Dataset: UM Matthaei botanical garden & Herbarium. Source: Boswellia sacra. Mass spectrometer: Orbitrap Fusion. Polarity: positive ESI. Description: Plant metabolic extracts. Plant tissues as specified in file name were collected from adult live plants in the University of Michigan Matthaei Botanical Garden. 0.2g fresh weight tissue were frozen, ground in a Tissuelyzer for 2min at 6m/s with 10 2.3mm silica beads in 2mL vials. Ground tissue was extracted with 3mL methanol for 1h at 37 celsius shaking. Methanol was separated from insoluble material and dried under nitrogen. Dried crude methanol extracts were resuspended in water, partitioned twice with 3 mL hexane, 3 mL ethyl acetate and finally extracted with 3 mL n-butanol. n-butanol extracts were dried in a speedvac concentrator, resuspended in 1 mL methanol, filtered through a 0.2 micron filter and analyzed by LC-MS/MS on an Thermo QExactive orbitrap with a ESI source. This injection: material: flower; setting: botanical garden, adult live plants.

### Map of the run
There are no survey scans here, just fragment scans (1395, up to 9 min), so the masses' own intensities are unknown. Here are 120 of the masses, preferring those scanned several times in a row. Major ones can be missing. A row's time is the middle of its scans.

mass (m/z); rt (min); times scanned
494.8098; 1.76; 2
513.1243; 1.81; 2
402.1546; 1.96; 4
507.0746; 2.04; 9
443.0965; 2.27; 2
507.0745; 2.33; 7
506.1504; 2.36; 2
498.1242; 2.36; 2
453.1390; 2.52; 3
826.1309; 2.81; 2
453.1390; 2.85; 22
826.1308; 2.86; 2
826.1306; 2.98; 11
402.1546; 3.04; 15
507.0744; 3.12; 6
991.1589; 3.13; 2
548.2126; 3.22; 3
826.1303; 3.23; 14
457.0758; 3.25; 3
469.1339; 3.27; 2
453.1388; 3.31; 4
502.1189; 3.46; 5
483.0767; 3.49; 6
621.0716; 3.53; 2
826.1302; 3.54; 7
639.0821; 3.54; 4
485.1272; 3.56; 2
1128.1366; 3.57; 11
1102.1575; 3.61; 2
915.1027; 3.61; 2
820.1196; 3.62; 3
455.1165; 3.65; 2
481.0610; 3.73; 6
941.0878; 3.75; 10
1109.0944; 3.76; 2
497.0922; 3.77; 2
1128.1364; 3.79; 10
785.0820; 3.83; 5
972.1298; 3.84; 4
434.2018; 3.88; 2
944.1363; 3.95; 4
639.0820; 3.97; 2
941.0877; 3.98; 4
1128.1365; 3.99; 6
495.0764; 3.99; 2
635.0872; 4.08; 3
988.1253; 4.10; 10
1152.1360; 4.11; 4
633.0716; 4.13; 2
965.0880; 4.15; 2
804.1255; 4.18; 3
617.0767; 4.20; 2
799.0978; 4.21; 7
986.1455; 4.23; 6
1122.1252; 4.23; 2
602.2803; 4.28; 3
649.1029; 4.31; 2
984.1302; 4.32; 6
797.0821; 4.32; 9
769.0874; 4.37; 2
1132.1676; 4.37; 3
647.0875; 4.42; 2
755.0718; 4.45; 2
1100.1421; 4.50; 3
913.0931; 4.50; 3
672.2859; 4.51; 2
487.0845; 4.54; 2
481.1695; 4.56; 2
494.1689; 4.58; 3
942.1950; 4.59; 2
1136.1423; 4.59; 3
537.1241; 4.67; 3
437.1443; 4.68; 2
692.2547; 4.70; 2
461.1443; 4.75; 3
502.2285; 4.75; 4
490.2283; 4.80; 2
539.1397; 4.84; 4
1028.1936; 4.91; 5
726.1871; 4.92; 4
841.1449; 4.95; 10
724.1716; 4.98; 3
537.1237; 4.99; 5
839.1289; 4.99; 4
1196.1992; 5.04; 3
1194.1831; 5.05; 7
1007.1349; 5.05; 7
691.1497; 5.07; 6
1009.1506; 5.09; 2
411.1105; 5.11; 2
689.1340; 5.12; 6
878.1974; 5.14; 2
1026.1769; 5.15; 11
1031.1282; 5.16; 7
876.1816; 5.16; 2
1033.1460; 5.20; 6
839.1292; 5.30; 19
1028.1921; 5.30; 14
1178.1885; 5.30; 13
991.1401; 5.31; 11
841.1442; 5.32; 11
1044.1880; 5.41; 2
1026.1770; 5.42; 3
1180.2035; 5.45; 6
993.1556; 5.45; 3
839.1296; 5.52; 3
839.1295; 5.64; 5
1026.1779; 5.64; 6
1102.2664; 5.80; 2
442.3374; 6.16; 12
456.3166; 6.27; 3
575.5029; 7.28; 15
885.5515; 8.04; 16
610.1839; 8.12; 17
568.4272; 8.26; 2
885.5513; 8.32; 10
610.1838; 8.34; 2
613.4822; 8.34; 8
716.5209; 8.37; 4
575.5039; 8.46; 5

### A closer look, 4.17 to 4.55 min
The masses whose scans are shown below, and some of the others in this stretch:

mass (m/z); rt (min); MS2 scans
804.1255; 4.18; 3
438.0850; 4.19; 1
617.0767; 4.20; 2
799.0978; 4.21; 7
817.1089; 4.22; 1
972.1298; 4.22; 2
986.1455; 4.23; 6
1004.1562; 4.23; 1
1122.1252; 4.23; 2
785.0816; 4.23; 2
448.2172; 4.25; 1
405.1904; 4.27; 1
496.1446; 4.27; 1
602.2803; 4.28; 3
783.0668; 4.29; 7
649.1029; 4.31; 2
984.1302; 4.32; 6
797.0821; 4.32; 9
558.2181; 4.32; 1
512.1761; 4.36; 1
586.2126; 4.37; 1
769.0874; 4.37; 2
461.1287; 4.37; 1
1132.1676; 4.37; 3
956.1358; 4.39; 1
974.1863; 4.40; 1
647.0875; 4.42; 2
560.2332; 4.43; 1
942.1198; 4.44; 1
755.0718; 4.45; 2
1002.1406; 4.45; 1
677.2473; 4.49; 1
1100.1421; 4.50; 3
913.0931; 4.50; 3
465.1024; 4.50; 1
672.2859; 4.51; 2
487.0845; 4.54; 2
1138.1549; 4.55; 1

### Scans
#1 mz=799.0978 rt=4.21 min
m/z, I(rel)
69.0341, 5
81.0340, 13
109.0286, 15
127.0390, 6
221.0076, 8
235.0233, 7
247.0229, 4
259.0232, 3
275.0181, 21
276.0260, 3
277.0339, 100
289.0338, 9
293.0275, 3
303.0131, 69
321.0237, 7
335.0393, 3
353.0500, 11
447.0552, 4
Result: Ion C35H27O22+, likely [M+H]+ of C35H26O22; structure open. Estimated probability 0.81. Likely class: Tannins.
Assigned peaks:
- 69.0341 C4H5O+
- 81.0340 C5H5O+
- 109.0286 C6H5O2+
- 235.0233 C11H7O6+
- 275.0181 C13H7O7+
- 277.0339 C13H9O7+
- 289.0338 C14H9O7+
- 321.0237 C14H9O9+
- 353.0500 C15H13O10+

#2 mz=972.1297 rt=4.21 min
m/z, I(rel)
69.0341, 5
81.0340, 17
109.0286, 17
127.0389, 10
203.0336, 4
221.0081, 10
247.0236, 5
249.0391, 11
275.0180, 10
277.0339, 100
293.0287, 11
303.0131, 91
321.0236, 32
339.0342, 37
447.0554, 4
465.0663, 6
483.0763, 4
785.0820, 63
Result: Tentatively O=C(O)CC1C(=O)Oc2c(O)c(O)cc3c2C1C(O)C(=O)OC1C2COC(=O)c4cc(O)c(O)c(O)c4-c4c(cc(O)c(O)c4O)C(=O)OC1C(OC3=O)C(OC(=O)c1cc(O)c(O)c(O)c1)O2 or a related isomer (C41H30O27, [M+NH4]+). Estimated probability 0.53. Likely class: Tannins.
Assigned peaks:
- 69.0341 C4H5O+
- 81.0340 C5H5O+
- 109.0286 C6H5O2+
- 203.0336 C11H7O4+
- 247.0236 C12H7O6+
- 249.0391 C12H9O6+
- 275.0180 C13H7O7+
- 277.0339 C13H9O7+
- 293.0287 C13H9O8+
- 321.0236 C14H9O9+
- 339.0342 C14H11O10+
- 447.0554 C20H15O12+
- 465.0663 C20H17O13+
- 785.0820 C34H25O22+

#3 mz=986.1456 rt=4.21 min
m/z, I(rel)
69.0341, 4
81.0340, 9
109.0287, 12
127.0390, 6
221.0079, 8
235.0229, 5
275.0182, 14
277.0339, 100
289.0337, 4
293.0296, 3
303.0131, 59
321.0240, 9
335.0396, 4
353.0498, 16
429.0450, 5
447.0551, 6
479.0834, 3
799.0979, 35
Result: Tentatively COC(=O)CC1C(=O)OC2C3COC(=O)c4cc(O)c(O)c(O)c4-c4c(cc(O)c(O)c4O)C(=O)OC2C(OC(=O)c2cc(O)c(O)c4c2C1C(O)C(=O)O4)C(OC(=O)c1cc(O)c(O)c(O)c1)O3 or a related isomer (C42H32O27, [M+NH4]+). Estimated probability 0.53. Likely class: Tannins.
Possible structures for C42H32O27 [M+NH4]+ (probability):
- COC(=O)CC1C(=O)OC2C3COC(=O)c4cc(O)c(O)c(O)c4-c4c(cc(O)c(O)c4O)C(=O)OC2C(OC(=O)c2cc(O)c(O)c4c2C1C(O)C(=O)O4)C(OC(=O)c1cc(O)c(O)c(O)c1)O3 (0.32)
- C=C1OC(C(=O)O)C(C(=CC(=O)O)C(=O)OC2C3COC(=O)c4cc(O)c(O)c(O)c4-c4c(cc(O)c(O)c4O)C(=O)OC2C(O)C(OC(=O)c2cc(O)c(O)c(O)c2)O3)c2c1cc(O)c(O)c2O (0.06)
- O=COCC1C(=O)OC2C3COC(=O)c4cc(O)c(O)c(O)c4-c4c(cc(O)c(O)c4O)C(=O)COC2C(OC(=O)c2cc(O)c(O)c4c2C1C(O)C(=O)O4)C(OC(=O)c1cc(O)c(O)c(O)c1)O3 (0.04)
- other (0.58)
Assigned peaks:
- 81.0340 C5H5O+
- 109.0287 C6H5O2+
- 235.0229 C11H7O6+
- 275.0182 C13H7O7+
- 277.0339 C13H9O7+
- 289.0337 C14H9O7+
- 321.0240 C14H9O9+
- 353.0498 C15H13O10+
- 429.0450 C20H13O11+
- 447.0551 C20H15O12+
- 799.0979 C35H27O22+

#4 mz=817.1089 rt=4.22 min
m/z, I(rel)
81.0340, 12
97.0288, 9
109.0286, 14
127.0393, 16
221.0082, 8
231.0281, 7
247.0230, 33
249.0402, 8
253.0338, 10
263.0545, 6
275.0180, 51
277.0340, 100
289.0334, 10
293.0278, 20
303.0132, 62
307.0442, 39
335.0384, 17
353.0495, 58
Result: Ion C35H29O23+, likely [M+H]+ of C35H28O23; structure open. Estimated probability 0.84. Likely class: Tannins.
Assigned peaks:
- 81.0340 C5H5O+
- 97.0288 C5H5O2+
- 109.0286 C6H5O2+
- 231.0281 C12H7O5+
- 247.0230 C12H7O6+
- 249.0402 C12H9O6+
- 253.0338 C11H9O7+
- 263.0545 C13H11O6+
- 275.0180 C13H7O7+
- 277.0340 C13H9O7+
- 289.0334 C14H9O7+
- 307.0442 C14H11O8+
- 353.0495 C15H13O10+

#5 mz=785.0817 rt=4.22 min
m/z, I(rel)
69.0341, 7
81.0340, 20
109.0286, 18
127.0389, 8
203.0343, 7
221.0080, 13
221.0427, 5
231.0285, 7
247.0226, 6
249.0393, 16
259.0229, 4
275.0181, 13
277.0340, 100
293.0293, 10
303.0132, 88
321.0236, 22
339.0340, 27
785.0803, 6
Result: Ion formula C34H25O22+; adduct and structure open. Estimated probability 1.00. Likely class: Tannins.
Assigned peaks:
- 69.0341 C4H5O+
- 81.0340 C5H5O+
- 109.0286 C6H5O2+
- 203.0343 C11H7O4+
- 231.0285 C12H7O5+
- 249.0393 C12H9O6+
- 259.0229 C13H7O6+
- 275.0181 C13H7O7+
- 277.0340 C13H9O7+
- 293.0293 C13H9O8+
- 321.0236 C14H9O9+
- 339.0340 C14H11O10+
- 785.0803 C34H25O22+ precursor

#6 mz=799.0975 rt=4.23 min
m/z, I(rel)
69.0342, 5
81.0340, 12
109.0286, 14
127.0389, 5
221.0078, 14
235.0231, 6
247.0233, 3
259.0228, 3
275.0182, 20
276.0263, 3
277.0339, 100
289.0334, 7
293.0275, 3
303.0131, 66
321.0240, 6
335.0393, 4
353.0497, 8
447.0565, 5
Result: Elutes with scan 4, and the two masses fit one molecule, C35H28O23, as [M+H]+ there and [M+H-H2O]+ here. So this ion is probably C35H27O22+.
Assigned peaks:
- 69.0342 C4H5O+
- 81.0340 C5H5O+
- 109.0286 C6H5O2+
- 235.0231 C11H7O6+
- 275.0182 C13H7O7+
- 277.0339 C13H9O7+
- 289.0334 C14H9O7+
- 321.0240 C14H9O9+
- 335.0393 C15H11O9+
- 353.0497 C15H13O10+
- 447.0565 C20H15O12+

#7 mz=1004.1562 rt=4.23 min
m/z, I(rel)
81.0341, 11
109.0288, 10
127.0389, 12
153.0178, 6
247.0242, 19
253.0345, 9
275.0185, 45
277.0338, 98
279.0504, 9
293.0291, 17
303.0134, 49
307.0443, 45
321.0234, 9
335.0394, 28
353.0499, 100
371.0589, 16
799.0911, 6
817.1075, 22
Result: Ion C42H38NO28+, likely [M+NH4]+ of C42H34O28; structure open. Estimated probability 0.75. Likely class: Tannins.
Possible structures for C42H34O28 [M+NH4]+ (probability):
- methyl neochebulagate, COC(=O)C1OC(=O)c2cc(O)c(O)c(O)c2C1C(CC(=O)O)C(=O)OC1C2COC(=O)c3cc(O)c(O)c(O)c3-c3c(cc(O)c(O)c3O)C(=O)OC1C(O)C(OC(=O)c1cc(O)c(O)c(O)c1)O2 (0.10)
- COC(=O)CC(C(=O)OC1C2COC(=O)c3cc(O)c(O)c(O)c3-c3c(cc(O)c(O)c3O)C(=O)OC1C(O)C(OC(=O)c1cc(O)c(O)c(O)c1)O2)C1c2c(cc(O)c(O)c2O)C(=O)OC1C(=O)O (0.09)
- other (0.81)
Assigned peaks:
- 81.0341 C5H5O+
- 109.0288 C6H5O2+
- 153.0178 C7H5O4+
- 247.0242 C12H7O6+
- 253.0345 C11H9O7+
- 275.0185 C13H7O7+
- 277.0338 C13H9O7+
- 279.0504 C13H11O7+
- 293.0291 C13H9O8+
- 307.0443 C14H11O8+
- 321.0234 C14H9O9+
- 335.0394 C15H11O9+
- 353.0499 C15H13O10+
- 817.1075 C35H29O23+

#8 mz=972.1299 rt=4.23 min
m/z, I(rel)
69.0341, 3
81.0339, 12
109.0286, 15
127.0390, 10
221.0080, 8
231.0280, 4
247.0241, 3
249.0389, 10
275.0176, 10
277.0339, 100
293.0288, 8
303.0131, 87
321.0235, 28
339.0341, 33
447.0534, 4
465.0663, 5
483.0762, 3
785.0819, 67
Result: Tentatively O=C(O)CC1C(=O)Oc2c(O)c(O)cc3c2C1C(O)C(=O)OC1C2COC(=O)c4cc(O)c(O)c(O)c4-c4c(cc(O)c(O)c4O)C(=O)OC1C(OC3=O)C(OC(=O)c1cc(O)c(O)c(O)c1)O2 or a related isomer (C41H30O27, [M+NH4]+). Estimated probability 0.53. Likely class: Tannins.
Assigned peaks:
- 81.0339 C5H5O+
- 109.0286 C6H5O2+
- 231.0280 C12H7O5+
- 249.0389 C12H9O6+
- 275.0176 C13H7O7+
- 277.0339 C13H9O7+
- 293.0288 C13H9O8+
- 321.0235 C14H9O9+
- 339.0341 C14H11O10+
- 465.0663 C20H17O13+
- 785.0819 C34H25O22+

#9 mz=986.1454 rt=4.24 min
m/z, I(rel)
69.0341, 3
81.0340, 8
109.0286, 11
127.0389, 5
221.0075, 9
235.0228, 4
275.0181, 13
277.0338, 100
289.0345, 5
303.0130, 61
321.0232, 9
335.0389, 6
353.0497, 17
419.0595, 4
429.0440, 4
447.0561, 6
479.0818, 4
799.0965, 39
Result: Tentatively COC(=O)CC1C(=O)OC2C3COC(=O)c4cc(O)c(O)c(O)c4-c4c(cc(O)c(O)c4O)C(=O)OC2C(OC(=O)c2cc(O)c(O)c4c2C1C(O)C(=O)O4)C(OC(=O)c1cc(O)c(O)c(O)c1)O3 or a related isomer (C42H32O27, [M+NH4]+). Estimated probability 0.53. Likely class: Tannins.
Possible structures for C42H32O27 [M+NH4]+ (probability):
- COC(=O)CC1C(=O)OC2C3COC(=O)c4cc(O)c(O)c(O)c4-c4c(cc(O)c(O)c4O)C(=O)OC2C(OC(=O)c2cc(O)c(O)c4c2C1C(O)C(=O)O4)C(OC(=O)c1cc(O)c(O)c(O)c1)O3 (0.32)
- C=C1OC(C(=O)O)C(C(=CC(=O)O)C(=O)OC2C3COC(=O)c4cc(O)c(O)c(O)c4-c4c(cc(O)c(O)c4O)C(=O)OC2C(O)C(OC(=O)c2cc(O)c(O)c(O)c2)O3)c2c1cc(O)c(O)c2O (0.06)
- O=COCC1C(=O)OC2C3COC(=O)c4cc(O)c(O)c(O)c4-c4c(cc(O)c(O)c4O)C(=O)COC2C(OC(=O)c2cc(O)c(O)c4c2C1C(O)C(=O)O4)C(OC(=O)c1cc(O)c(O)c(O)c1)O3 (0.04)
- other (0.58)
Assigned peaks:
- 81.0340 C5H5O+
- 109.0286 C6H5O2+
- 275.0181 C13H7O7+
- 277.0338 C13H9O7+
- 289.0345 C14H9O7+
- 321.0232 C14H9O9+
- 335.0389 C15H11O9+
- 353.0497 C15H13O10+
- 429.0440 C20H13O11+
- 447.0561 C20H15O12+
- 479.0818 C21H19O13+
- 799.0965 C35H27O22+

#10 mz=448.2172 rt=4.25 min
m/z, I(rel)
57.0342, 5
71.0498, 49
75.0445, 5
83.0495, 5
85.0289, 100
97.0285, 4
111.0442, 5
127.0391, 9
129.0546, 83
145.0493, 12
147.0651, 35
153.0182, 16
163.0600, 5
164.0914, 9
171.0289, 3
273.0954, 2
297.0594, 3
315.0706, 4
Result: Tentatively CC1OC(OC2C(O)C(CO)OC(OCCc3ccccc3)C2O)C(O)C(O)C1O or a related isomer (C20H30O10, [M+NH4]+). Estimated probability 0.52. Likely class: Organooxygen compounds.
Assigned peaks:
- 57.0342 C3H5O+
- 71.0498 C4H7O+
- 75.0445 C3H7O2+
- 83.0495 C5H7O+
- 85.0289 C4H5O2+
- 97.0285 C5H5O2+
- 111.0442 C6H7O2+
- 129.0546 C6H9O3+
- 145.0493 C6H9O4+
- 147.0651 C6H11O4+
- 153.0182 C7H5O4+
- 163.0600 C6H11O5+
- 164.0914 C6H14NO4+

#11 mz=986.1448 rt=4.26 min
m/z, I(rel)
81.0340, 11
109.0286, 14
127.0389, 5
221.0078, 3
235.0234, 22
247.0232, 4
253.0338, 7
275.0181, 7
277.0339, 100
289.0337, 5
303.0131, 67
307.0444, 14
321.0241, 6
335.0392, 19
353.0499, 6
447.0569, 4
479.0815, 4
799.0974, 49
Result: Tentatively COC(=O)CC1C(=O)OC2C3COC(=O)c4cc(O)c(O)c(O)c4-c4c(cc(O)c(O)c4O)C(=O)OC2C(OC(=O)c2cc(O)c(O)c4c2C1C(O)C(=O)O4)C(OC(=O)c1cc(O)c(O)c(O)c1)O3 or a related isomer (C42H32O27, [M+NH4]+). Estimated probability 0.53. Likely class: Tannins.
Possible structures for C42H32O27 [M+NH4]+ (probability):
- COC(=O)CC1C(=O)OC2C3COC(=O)c4cc(O)c(O)c(O)c4-c4c(cc(O)c(O)c4O)C(=O)OC2C(OC(=O)c2cc(O)c(O)c4c2C1C(O)C(=O)O4)C(OC(=O)c1cc(O)c(O)c(O)c1)O3 (0.32)
- C=C1OC(C(=O)O)C(C(=CC(=O)O)C(=O)OC2C3COC(=O)c4cc(O)c(O)c(O)c4-c4c(cc(O)c(O)c4O)C(=O)OC2C(O)C(OC(=O)c2cc(O)c(O)c(O)c2)O3)c2c1cc(O)c(O)c2O (0.06)
- O=COCC1C(=O)OC2C3COC(=O)c4cc(O)c(O)c(O)c4-c4c(cc(O)c(O)c4O)C(=O)COC2C(OC(=O)c2cc(O)c(O)c4c2C1C(O)C(=O)O4)C(OC(=O)c1cc(O)c(O)c(O)c1)O3 (0.04)
- other (0.58)
Assigned peaks:
- 81.0340 C5H5O+
- 109.0286 C6H5O2+
- 235.0234 C11H7O6+
- 253.0338 C11H9O7+
- 275.0181 C13H7O7+
- 277.0339 C13H9O7+
- 289.0337 C14H9O7+
- 307.0444 C14H11O8+
- 321.0241 C14H9O9+
- 335.0392 C15H11O9+
- 353.0499 C15H13O10+
- 447.0569 C20H15O12+
- 479.0815 C21H19O13+
- 799.0974 C35H27O22+

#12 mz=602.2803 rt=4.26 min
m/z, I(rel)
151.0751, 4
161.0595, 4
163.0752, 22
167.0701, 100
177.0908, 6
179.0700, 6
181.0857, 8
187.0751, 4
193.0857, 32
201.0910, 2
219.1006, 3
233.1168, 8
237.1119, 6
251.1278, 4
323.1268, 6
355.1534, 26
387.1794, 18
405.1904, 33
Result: Tentatively COc1cc(CC(CO)C(COC2OC(CO)C(O)C(O)C2O)Cc2cc(OC)c(O)c(OC)c2)cc(OC)c1O or a related isomer (C28H40O13, [M+NH4]+). Estimated probability 0.51. Likely class: Lignan glycosides.
Possible structures for C28H40O13 [M+NH4]+ (probability):
- COc1cc(CC(CO)C(COC2OC(CO)C(O)C(O)C2O)Cc2cc(OC)c(O)c(OC)c2)cc(OC)c1O (0.23)
- COCC(Cc1cc(OC)c(O)c(OC)c1)C(COC1OC(CO)C(O)C(O)C1O)Cc1cc(O)c(O)c(OC)c1 (0.04)
- COc1cc(CC(CO)C(CO)Cc2cc(OC)c(OC3OC(CO)C(O)C(O)C3O)c(OC)c2)cc(OC)c1O (0.03)
- other (0.70)
Assigned peaks:
- 151.0751 C9H11O2+
- 163.0752 C10H11O2+
- 167.0701 C9H11O3+
- 177.0908 C11H13O2+
- 179.0700 C10H11O3+
- 181.0857 C10H13O3+
- 193.0857 C11H13O3+
- 233.1168 C14H17O3+
- 237.1119 C13H17O4+
- 323.1268 C20H19O4+
- 405.1904 C22H29O7+

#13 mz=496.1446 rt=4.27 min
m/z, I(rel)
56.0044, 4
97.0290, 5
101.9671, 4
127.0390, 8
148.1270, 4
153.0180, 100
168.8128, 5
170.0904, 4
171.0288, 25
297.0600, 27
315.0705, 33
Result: Tentatively O=C(O)C=Cc1ccc(OC2OC(COC(=O)c3cc(O)c(O)c(O)c3)C(O)C(O)C2O)cc1 or a related isomer (C22H22O12, [M+NH4]+). Estimated probability 0.52.
Possible structures for C22H22O12 [M+NH4]+ (probability):
- O=C(O)C=Cc1ccc(OC2OC(COC(=O)c3cc(O)c(O)c(O)c3)C(O)C(O)C2O)cc1 (0.34)
- other (0.66)
Assigned peaks:
- 97.0290 C5H5O2+
- 153.0180 C7H5O4+
- 171.0288 C7H7O5+
- 297.0600 C13H13O8+
- 315.0705 C13H15O9+

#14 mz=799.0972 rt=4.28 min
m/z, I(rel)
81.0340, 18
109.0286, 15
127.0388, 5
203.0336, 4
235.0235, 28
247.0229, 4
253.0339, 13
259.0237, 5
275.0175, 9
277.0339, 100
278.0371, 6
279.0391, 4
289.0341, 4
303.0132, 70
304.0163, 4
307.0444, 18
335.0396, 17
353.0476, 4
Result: Elutes with scan 4, and together they fit one molecule, C35H28O23, as [M+H]+ there and [M+H-H2O]+ here. That would make the ion C35H27O22+.
Assigned peaks:
- 81.0340 C5H5O+
- 109.0286 C6H5O2+
- 203.0336 C11H7O4+
- 235.0235 C11H7O6+
- 247.0229 C12H7O6+
- 253.0339 C11H9O7+
- 259.0237 C13H7O6+
- 277.0339 C13H9O7+
- 289.0341 C14H9O7+
- 307.0444 C14H11O8+
- 335.0396 C15H11O9+

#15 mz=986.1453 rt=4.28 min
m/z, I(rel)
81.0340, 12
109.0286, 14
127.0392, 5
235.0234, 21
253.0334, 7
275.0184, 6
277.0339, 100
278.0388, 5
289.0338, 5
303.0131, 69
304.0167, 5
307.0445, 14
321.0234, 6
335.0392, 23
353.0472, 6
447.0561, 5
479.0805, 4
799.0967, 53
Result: Tentatively COC(=O)CC1C(=O)OC2C3COC(=O)c4cc(O)c(O)c(O)c4-c4c(cc(O)c(O)c4O)C(=O)OC2C(OC(=O)c2cc(O)c(O)c4c2C1C(O)C(=O)O4)C(OC(=O)c1cc(O)c(O)c(O)c1)O3 or a related isomer (C42H32O27, [M+NH4]+). Estimated probability 0.53. Likely class: Tannins.
Possible structures for C42H32O27 [M+NH4]+ (probability):
- COC(=O)CC1C(=O)OC2C3COC(=O)c4cc(O)c(O)c(O)c4-c4c(cc(O)c(O)c4O)C(=O)OC2C(OC(=O)c2cc(O)c(O)c4c2C1C(O)C(=O)O4)C(OC(=O)c1cc(O)c(O)c(O)c1)O3 (0.32)
- C=C1OC(C(=O)O)C(C(=CC(=O)O)C(=O)OC2C3COC(=O)c4cc(O)c(O)c(O)c4-c4c(cc(O)c(O)c4O)C(=O)OC2C(O)C(OC(=O)c2cc(O)c(O)c(O)c2)O3)c2c1cc(O)c(O)c2O (0.06)
- O=COCC1C(=O)OC2C3COC(=O)c4cc(O)c(O)c(O)c4-c4c(cc(O)c(O)c4O)C(=O)COC2C(OC(=O)c2cc(O)c(O)c4c2C1C(O)C(=O)O4)C(OC(=O)c1cc(O)c(O)c(O)c1)O3 (0.04)
- other (0.58)
Assigned peaks:
- 81.0340 C5H5O+
- 109.0286 C6H5O2+
- 235.0234 C11H7O6+
- 253.0334 C11H9O7+
- 275.0184 C13H7O7+
- 277.0339 C13H9O7+
- 289.0338 C14H9O7+
- 307.0445 C14H11O8+
- 321.0234 C14H9O9+
- 335.0392 C15H11O9+
- 447.0561 C20H15O12+
- 479.0805 C21H19O13+
- 799.0967 C35H27O22+

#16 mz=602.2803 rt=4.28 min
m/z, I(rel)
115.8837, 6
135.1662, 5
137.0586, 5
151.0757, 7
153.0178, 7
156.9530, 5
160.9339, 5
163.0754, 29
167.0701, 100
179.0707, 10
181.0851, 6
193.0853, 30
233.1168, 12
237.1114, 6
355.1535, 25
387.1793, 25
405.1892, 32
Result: Tentatively COc1cc(CC(CO)C(COC2OC(CO)C(O)C(O)C2O)Cc2cc(OC)c(O)c(OC)c2)cc(OC)c1O or a related isomer (C28H40O13, [M+NH4]+). Estimated probability 0.51. Likely class: Lignan glycosides.
Possible structures for C28H40O13 [M+NH4]+ (probability):
- COc1cc(CC(CO)C(COC2OC(CO)C(O)C(O)C2O)Cc2cc(OC)c(O)c(OC)c2)cc(OC)c1O (0.23)
- COCC(Cc1cc(OC)c(O)c(OC)c1)C(COC1OC(CO)C(O)C(O)C1O)Cc1cc(O)c(O)c(OC)c1 (0.04)
- COc1cc(CC(CO)C(CO)Cc2cc(OC)c(OC3OC(CO)C(O)C(O)C3O)c(OC)c2)cc(OC)c1O (0.03)
- other (0.70)
Assigned peaks:
- 151.0757 C9H11O2+
- 153.0178 C7H5O4+
- 163.0754 C10H11O2+
- 167.0701 C9H11O3+
- 179.0707 C10H11O3+
- 181.0851 C10H13O3+
- 193.0853 C11H13O3+
- 233.1168 C14H17O3+
- 237.1114 C13H17O4+
- 405.1892 C22H29O7+

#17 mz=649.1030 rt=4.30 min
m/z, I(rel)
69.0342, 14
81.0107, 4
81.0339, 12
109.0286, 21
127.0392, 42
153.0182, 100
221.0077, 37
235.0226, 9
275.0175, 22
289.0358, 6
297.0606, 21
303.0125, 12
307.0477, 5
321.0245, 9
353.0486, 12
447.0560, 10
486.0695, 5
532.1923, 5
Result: Tentative composition C28H25O18+. Estimated probability 0.84.
Assigned peaks:
- 69.0342 C4H5O+
- 81.0339 C5H5O+
- 109.0286 C6H5O2+
- 153.0182 C7H5O4+
- 297.0606 C13H13O8+
- 321.0245 C14H9O9+
- 447.0560 C20H15O12+

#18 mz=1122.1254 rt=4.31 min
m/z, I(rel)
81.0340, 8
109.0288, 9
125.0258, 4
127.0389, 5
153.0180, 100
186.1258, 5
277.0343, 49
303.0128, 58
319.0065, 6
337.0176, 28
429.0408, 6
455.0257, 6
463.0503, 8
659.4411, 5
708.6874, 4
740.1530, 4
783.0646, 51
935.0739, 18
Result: Tentatively O=C(OC1OC2COC(=O)c3cc(c(O)c(O)c3O)-c3c(cc(O)c(Oc4c(C(=O)O)cc(O)c(O)c4O)c3O)C(=O)OC2C2OC(=O)c3cc(O)c(O)c(O)c3-c3c(cc(O)c(O)c3O)C(=O)OC12)c1cc(O)c(O)c(O)c1 or a related isomer (C48H32O31, [M+NH4]+). Estimated probability 0.52. Likely class: Tannins.
Assigned peaks:
- 81.0340 C5H5O+
- 109.0288 C6H5O2+
- 153.0180 C7H5O4+
- 277.0343 C13H9O7+
- 455.0257 C21H11O12+
- 463.0503 C20H15O13+
- 783.0646 C34H23O22+

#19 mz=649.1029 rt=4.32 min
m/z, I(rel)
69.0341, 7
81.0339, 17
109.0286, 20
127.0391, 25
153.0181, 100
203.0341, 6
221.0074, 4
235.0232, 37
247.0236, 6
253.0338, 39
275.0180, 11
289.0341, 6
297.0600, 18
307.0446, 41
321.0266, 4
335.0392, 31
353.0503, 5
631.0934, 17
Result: Ion formula C28H25O18+; adduct and structure open. Estimated probability 0.99.
Assigned peaks:
- 69.0341 C4H5O+
- 81.0339 C5H5O+
- 109.0286 C6H5O2+
- 153.0181 C7H5O4+
- 203.0341 C11H7O4+
- 235.0232 C11H7O6+
- 247.0236 C12H7O6+
- 253.0338 C11H9O7+
- 275.0180 C13H7O7+
- 289.0341 C14H9O7+
- 297.0600 C13H13O8+
- 307.0446 C14H11O8+
- 335.0392 C15H11O9+
- 353.0503 C15H13O10+
- 631.0934 C28H23O17+ (loss of H2O)

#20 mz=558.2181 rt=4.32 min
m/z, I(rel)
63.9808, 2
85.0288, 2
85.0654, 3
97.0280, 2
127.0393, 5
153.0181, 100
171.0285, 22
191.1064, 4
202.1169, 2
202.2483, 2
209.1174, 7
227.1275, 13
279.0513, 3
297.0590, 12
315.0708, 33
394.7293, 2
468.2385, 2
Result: Ion C25H36NO13+, likely [M+NH4]+ of C25H32O13; structure open. Estimated probability 1.00. Likely class: Fatty Acyls.
Possible structures for C25H32O13 [M+NH4]+ (probability):
- O=C(O)CC1CCC(=O)C1CC=CCCOC1OC(COC(=O)c2cc(O)c(O)c(O)c2)C(O)C(O)C1O (0.16)
- CC(C=CCC1C(=O)CCC1CC(=O)O)OC1OC(COC(=O)c2cc(O)c(O)c(O)c2)C(O)C(O)C1O (0.04)
- other (0.80)
Assigned peaks:
- 153.0181 C7H5O4+
- 171.0285 C7H7O5+
- 209.1174 C12H17O3+
- 227.1275 C12H19O4+
- 315.0708 C13H15O9+

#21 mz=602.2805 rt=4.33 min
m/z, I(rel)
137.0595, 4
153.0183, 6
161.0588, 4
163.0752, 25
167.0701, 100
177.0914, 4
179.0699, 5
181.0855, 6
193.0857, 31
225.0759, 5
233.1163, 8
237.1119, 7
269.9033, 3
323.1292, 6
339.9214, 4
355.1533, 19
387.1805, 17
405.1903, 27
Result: Tentatively COc1cc(CC(CO)C(COC2OC(CO)C(O)C(O)C2O)Cc2cc(OC)c(O)c(OC)c2)cc(OC)c1O or a related isomer (C28H40O13, [M+NH4]+). Estimated probability 0.51. Likely class: Lignan glycosides.
Possible structures for C28H40O13 [M+NH4]+ (probability):
- COc1cc(CC(CO)C(COC2OC(CO)C(O)C(O)C2O)Cc2cc(OC)c(O)c(OC)c2)cc(OC)c1O (0.23)
- COCC(Cc1cc(OC)c(O)c(OC)c1)C(COC1OC(CO)C(O)C(O)C1O)Cc1cc(O)c(O)c(OC)c1 (0.04)
- COc1cc(CC(CO)C(CO)Cc2cc(OC)c(OC3OC(CO)C(O)C(O)C3O)c(OC)c2)cc(OC)c1O (0.03)
- other (0.70)
Assigned peaks:
- 153.0183 C7H5O4+
- 161.0588 C10H9O2+
- 163.0752 C10H11O2+
- 167.0701 C9H11O3+
- 177.0914 C11H13O2+
- 179.0699 C10H11O3+
- 181.0855 C10H13O3+
- 193.0857 C11H13O3+
- 225.0759 C11H13O5+
- 233.1163 C14H17O3+
- 237.1119 C13H17O4+
- 405.1903 C22H29O7+

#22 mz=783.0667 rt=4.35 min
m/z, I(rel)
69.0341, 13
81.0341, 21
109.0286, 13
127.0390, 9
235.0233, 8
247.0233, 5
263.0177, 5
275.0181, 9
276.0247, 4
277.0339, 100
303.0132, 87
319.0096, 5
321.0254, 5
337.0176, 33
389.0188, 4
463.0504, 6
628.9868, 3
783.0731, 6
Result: Ion C34H23O22+, likely [M+H]+ of C34H22O22; structure open. Estimated probability 0.72. Likely class: Tannins.
Assigned peaks:
- 69.0341 C4H5O+
- 81.0341 C5H5O+
- 109.0286 C6H5O2+
- 235.0233 C11H7O6+
- 247.0233 C12H7O6+
- 263.0177 C12H7O7+
- 275.0181 C13H7O7+
- 277.0339 C13H9O7+
- 463.0504 C20H15O13+
- 783.0731 C34H23O22+ precursor

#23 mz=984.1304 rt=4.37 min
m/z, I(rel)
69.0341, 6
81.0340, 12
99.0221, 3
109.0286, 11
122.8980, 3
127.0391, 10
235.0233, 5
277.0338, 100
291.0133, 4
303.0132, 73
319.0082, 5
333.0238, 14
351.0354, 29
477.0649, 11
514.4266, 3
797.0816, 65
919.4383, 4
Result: Ion formula C42H34NO27+; adduct and structure open. Estimated probability 0.98. Likely class: Tannins.
Possible structures for C42H30O27 [M+NH4]+ (probability):
- COC(=O)C(=O)CC1C(=O)OC2C3COC(=O)c4cc(O)c(O)c(O)c4-c4c(cc(O)c(O)c4O)C(=O)OC2C(OC(=O)c2cc(O)c(O)c4c2C1C(=O)O4)C(OC(=O)c1cc(O)c(O)c(O)c1)O3 (0.08)
- COC(=O)C1(O)C(=O)C2=C3C(=O)OC(C2O)C(C2OC(=O)c4cc(O)c(O)c(O)c4-c4c(cc(O)c(O)c4O)C(=O)OCC2OC(=O)c2cc(O)c(O)c(O)c2)OC(=O)c2cc(O)c(O)c(O)c2C31 (0.04)
- other (0.88)
Assigned peaks:
- 69.0341 C4H5O+
- 81.0340 C5H5O+
- 109.0286 C6H5O2+
- 235.0233 C11H7O6+
- 277.0338 C13H9O7+
- 291.0133 C13H7O8+
- 333.0238 C15H9O9+
- 351.0354 C15H11O10+
- 477.0649 C21H17O13+
- 797.0816 C35H25O22+

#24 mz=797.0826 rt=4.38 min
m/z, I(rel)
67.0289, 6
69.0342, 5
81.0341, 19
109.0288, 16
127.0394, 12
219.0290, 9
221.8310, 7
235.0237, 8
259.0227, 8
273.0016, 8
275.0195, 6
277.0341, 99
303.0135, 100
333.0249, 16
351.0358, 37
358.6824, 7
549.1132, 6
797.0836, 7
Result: Ion formula C35H25O22+; adduct and structure open. Estimated probability 0.96. Likely class: Tannins.
Assigned peaks:
- 69.0342 C4H5O+
- 81.0341 C5H5O+
- 109.0288 C6H5O2+
- 219.0290 C11H7O5+
- 235.0237 C11H7O6+
- 259.0227 C13H7O6+
- 275.0195 C13H7O7+
- 277.0341 C13H9O7+
- 333.0249 C15H9O9+
- 351.0358 C15H11O10+
- 797.0836 C35H25O22+ precursor

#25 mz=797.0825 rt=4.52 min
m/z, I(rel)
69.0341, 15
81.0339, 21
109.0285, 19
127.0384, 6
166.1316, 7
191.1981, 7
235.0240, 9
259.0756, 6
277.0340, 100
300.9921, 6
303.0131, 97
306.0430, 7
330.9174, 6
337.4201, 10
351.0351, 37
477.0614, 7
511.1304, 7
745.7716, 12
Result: Ion formula C35H25O22+; adduct and structure open. Estimated probability 0.96. Likely class: Tannins.
Assigned peaks:
- 69.0341 C4H5O+
- 81.0339 C5H5O+
- 109.0285 C6H5O2+
- 235.0240 C11H7O6+
- 259.0756 C18H11O2+
- 277.0340 C13H9O7+
- 351.0351 C15H11O10+

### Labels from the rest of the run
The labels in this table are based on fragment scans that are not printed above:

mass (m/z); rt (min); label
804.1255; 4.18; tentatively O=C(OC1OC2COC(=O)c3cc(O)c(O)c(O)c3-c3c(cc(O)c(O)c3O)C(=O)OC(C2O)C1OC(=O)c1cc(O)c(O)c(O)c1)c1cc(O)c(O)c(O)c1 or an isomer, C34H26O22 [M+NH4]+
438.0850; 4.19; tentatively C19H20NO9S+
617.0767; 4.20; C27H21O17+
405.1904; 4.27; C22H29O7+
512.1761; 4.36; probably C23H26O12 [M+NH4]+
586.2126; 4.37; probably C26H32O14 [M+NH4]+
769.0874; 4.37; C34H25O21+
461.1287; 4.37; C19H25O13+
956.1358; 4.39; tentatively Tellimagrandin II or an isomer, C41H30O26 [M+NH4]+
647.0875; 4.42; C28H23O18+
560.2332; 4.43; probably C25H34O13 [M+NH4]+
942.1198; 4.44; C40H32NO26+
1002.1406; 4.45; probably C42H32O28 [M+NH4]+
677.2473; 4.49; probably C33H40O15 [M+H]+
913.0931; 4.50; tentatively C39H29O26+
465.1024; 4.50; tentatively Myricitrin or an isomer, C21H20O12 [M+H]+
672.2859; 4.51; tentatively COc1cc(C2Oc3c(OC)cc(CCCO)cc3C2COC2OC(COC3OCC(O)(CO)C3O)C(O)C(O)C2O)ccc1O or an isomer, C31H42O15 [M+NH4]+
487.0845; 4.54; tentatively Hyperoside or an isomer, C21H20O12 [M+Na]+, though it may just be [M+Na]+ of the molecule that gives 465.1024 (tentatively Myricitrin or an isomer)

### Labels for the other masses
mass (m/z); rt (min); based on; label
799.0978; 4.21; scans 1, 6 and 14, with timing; probably [M+H-H2O]+ of the molecule that gives 817.1089 (C35H28O23)
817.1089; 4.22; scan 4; probably C35H28O23 [M+H]+
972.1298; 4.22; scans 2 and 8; tentatively O=C(O)CC1C(=O)Oc2c(O)c(O)cc3c2C1C(O)C(=O)OC1C2COC(=O)c4cc(O)c(O)c(O)c4-c4c(cc(O)c(O)c4O)C(=O)OC1C(OC3=O)C(OC(=O)c1cc(O)c(O)c(O)c1)O2 or an isomer, C41H30O27 [M+NH4]+
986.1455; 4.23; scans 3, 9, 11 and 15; tentatively COC(=O)CC1C(=O)OC2C3COC(=O)c4cc(O)c(O)c(O)c4-c4c(cc(O)c(O)c4O)C(=O)OC2C(OC(=O)c2cc(O)c(O)c4c2C1C(O)C(=O)O4)C(OC(=O)c1cc(O)c(O)c(O)c1)O3 or an isomer, C42H32O27 [M+NH4]+
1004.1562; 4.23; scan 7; probably C42H34O28 [M+NH4]+
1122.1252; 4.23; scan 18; tentatively O=C(OC1OC2COC(=O)c3cc(c(O)c(O)c3O)-c3c(cc(O)c(Oc4c(C(=O)O)cc(O)c(O)c4O)c3O)C(=O)OC2C2OC(=O)c3cc(O)c(O)c(O)c3-c3c(cc(O)c(O)c3O)C(=O)OC12)c1cc(O)c(O)c(O)c1 or an isomer, C48H32O31 [M+NH4]+
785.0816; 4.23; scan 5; C34H25O22+
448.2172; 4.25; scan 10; tentatively CC1OC(OC2C(O)C(CO)OC(OCCc3ccccc3)C2O)C(O)C(O)C1O or an isomer, C20H30O10 [M+NH4]+
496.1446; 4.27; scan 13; tentatively O=C(O)C=Cc1ccc(OC2OC(COC(=O)c3cc(O)c(O)c(O)c3)C(O)C(O)C2O)cc1 or an isomer, C22H22O12 [M+NH4]+
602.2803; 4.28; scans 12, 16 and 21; tentatively COc1cc(CC(CO)C(COC2OC(CO)C(O)C(O)C2O)Cc2cc(OC)c(O)c(OC)c2)cc(OC)c1O or an isomer, C28H40O13 [M+NH4]+
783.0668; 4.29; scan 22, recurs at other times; probably C34H22O22 [M+H]+ (perhaps background, or a peak's tail)
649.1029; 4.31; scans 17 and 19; tentatively C28H25O18+
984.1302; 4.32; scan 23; C42H34NO27+
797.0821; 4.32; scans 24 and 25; C35H25O22+
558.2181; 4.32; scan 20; probably C25H32O13 [M+NH4]+
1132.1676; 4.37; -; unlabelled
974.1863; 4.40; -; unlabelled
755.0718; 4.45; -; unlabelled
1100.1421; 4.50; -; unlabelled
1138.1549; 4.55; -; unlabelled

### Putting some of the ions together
- At 4.22 min, 2 masses probably come from one molecule, C35H28O23: 817.1089 [M+H]+ and 799.0978 [M+H-H2O]+.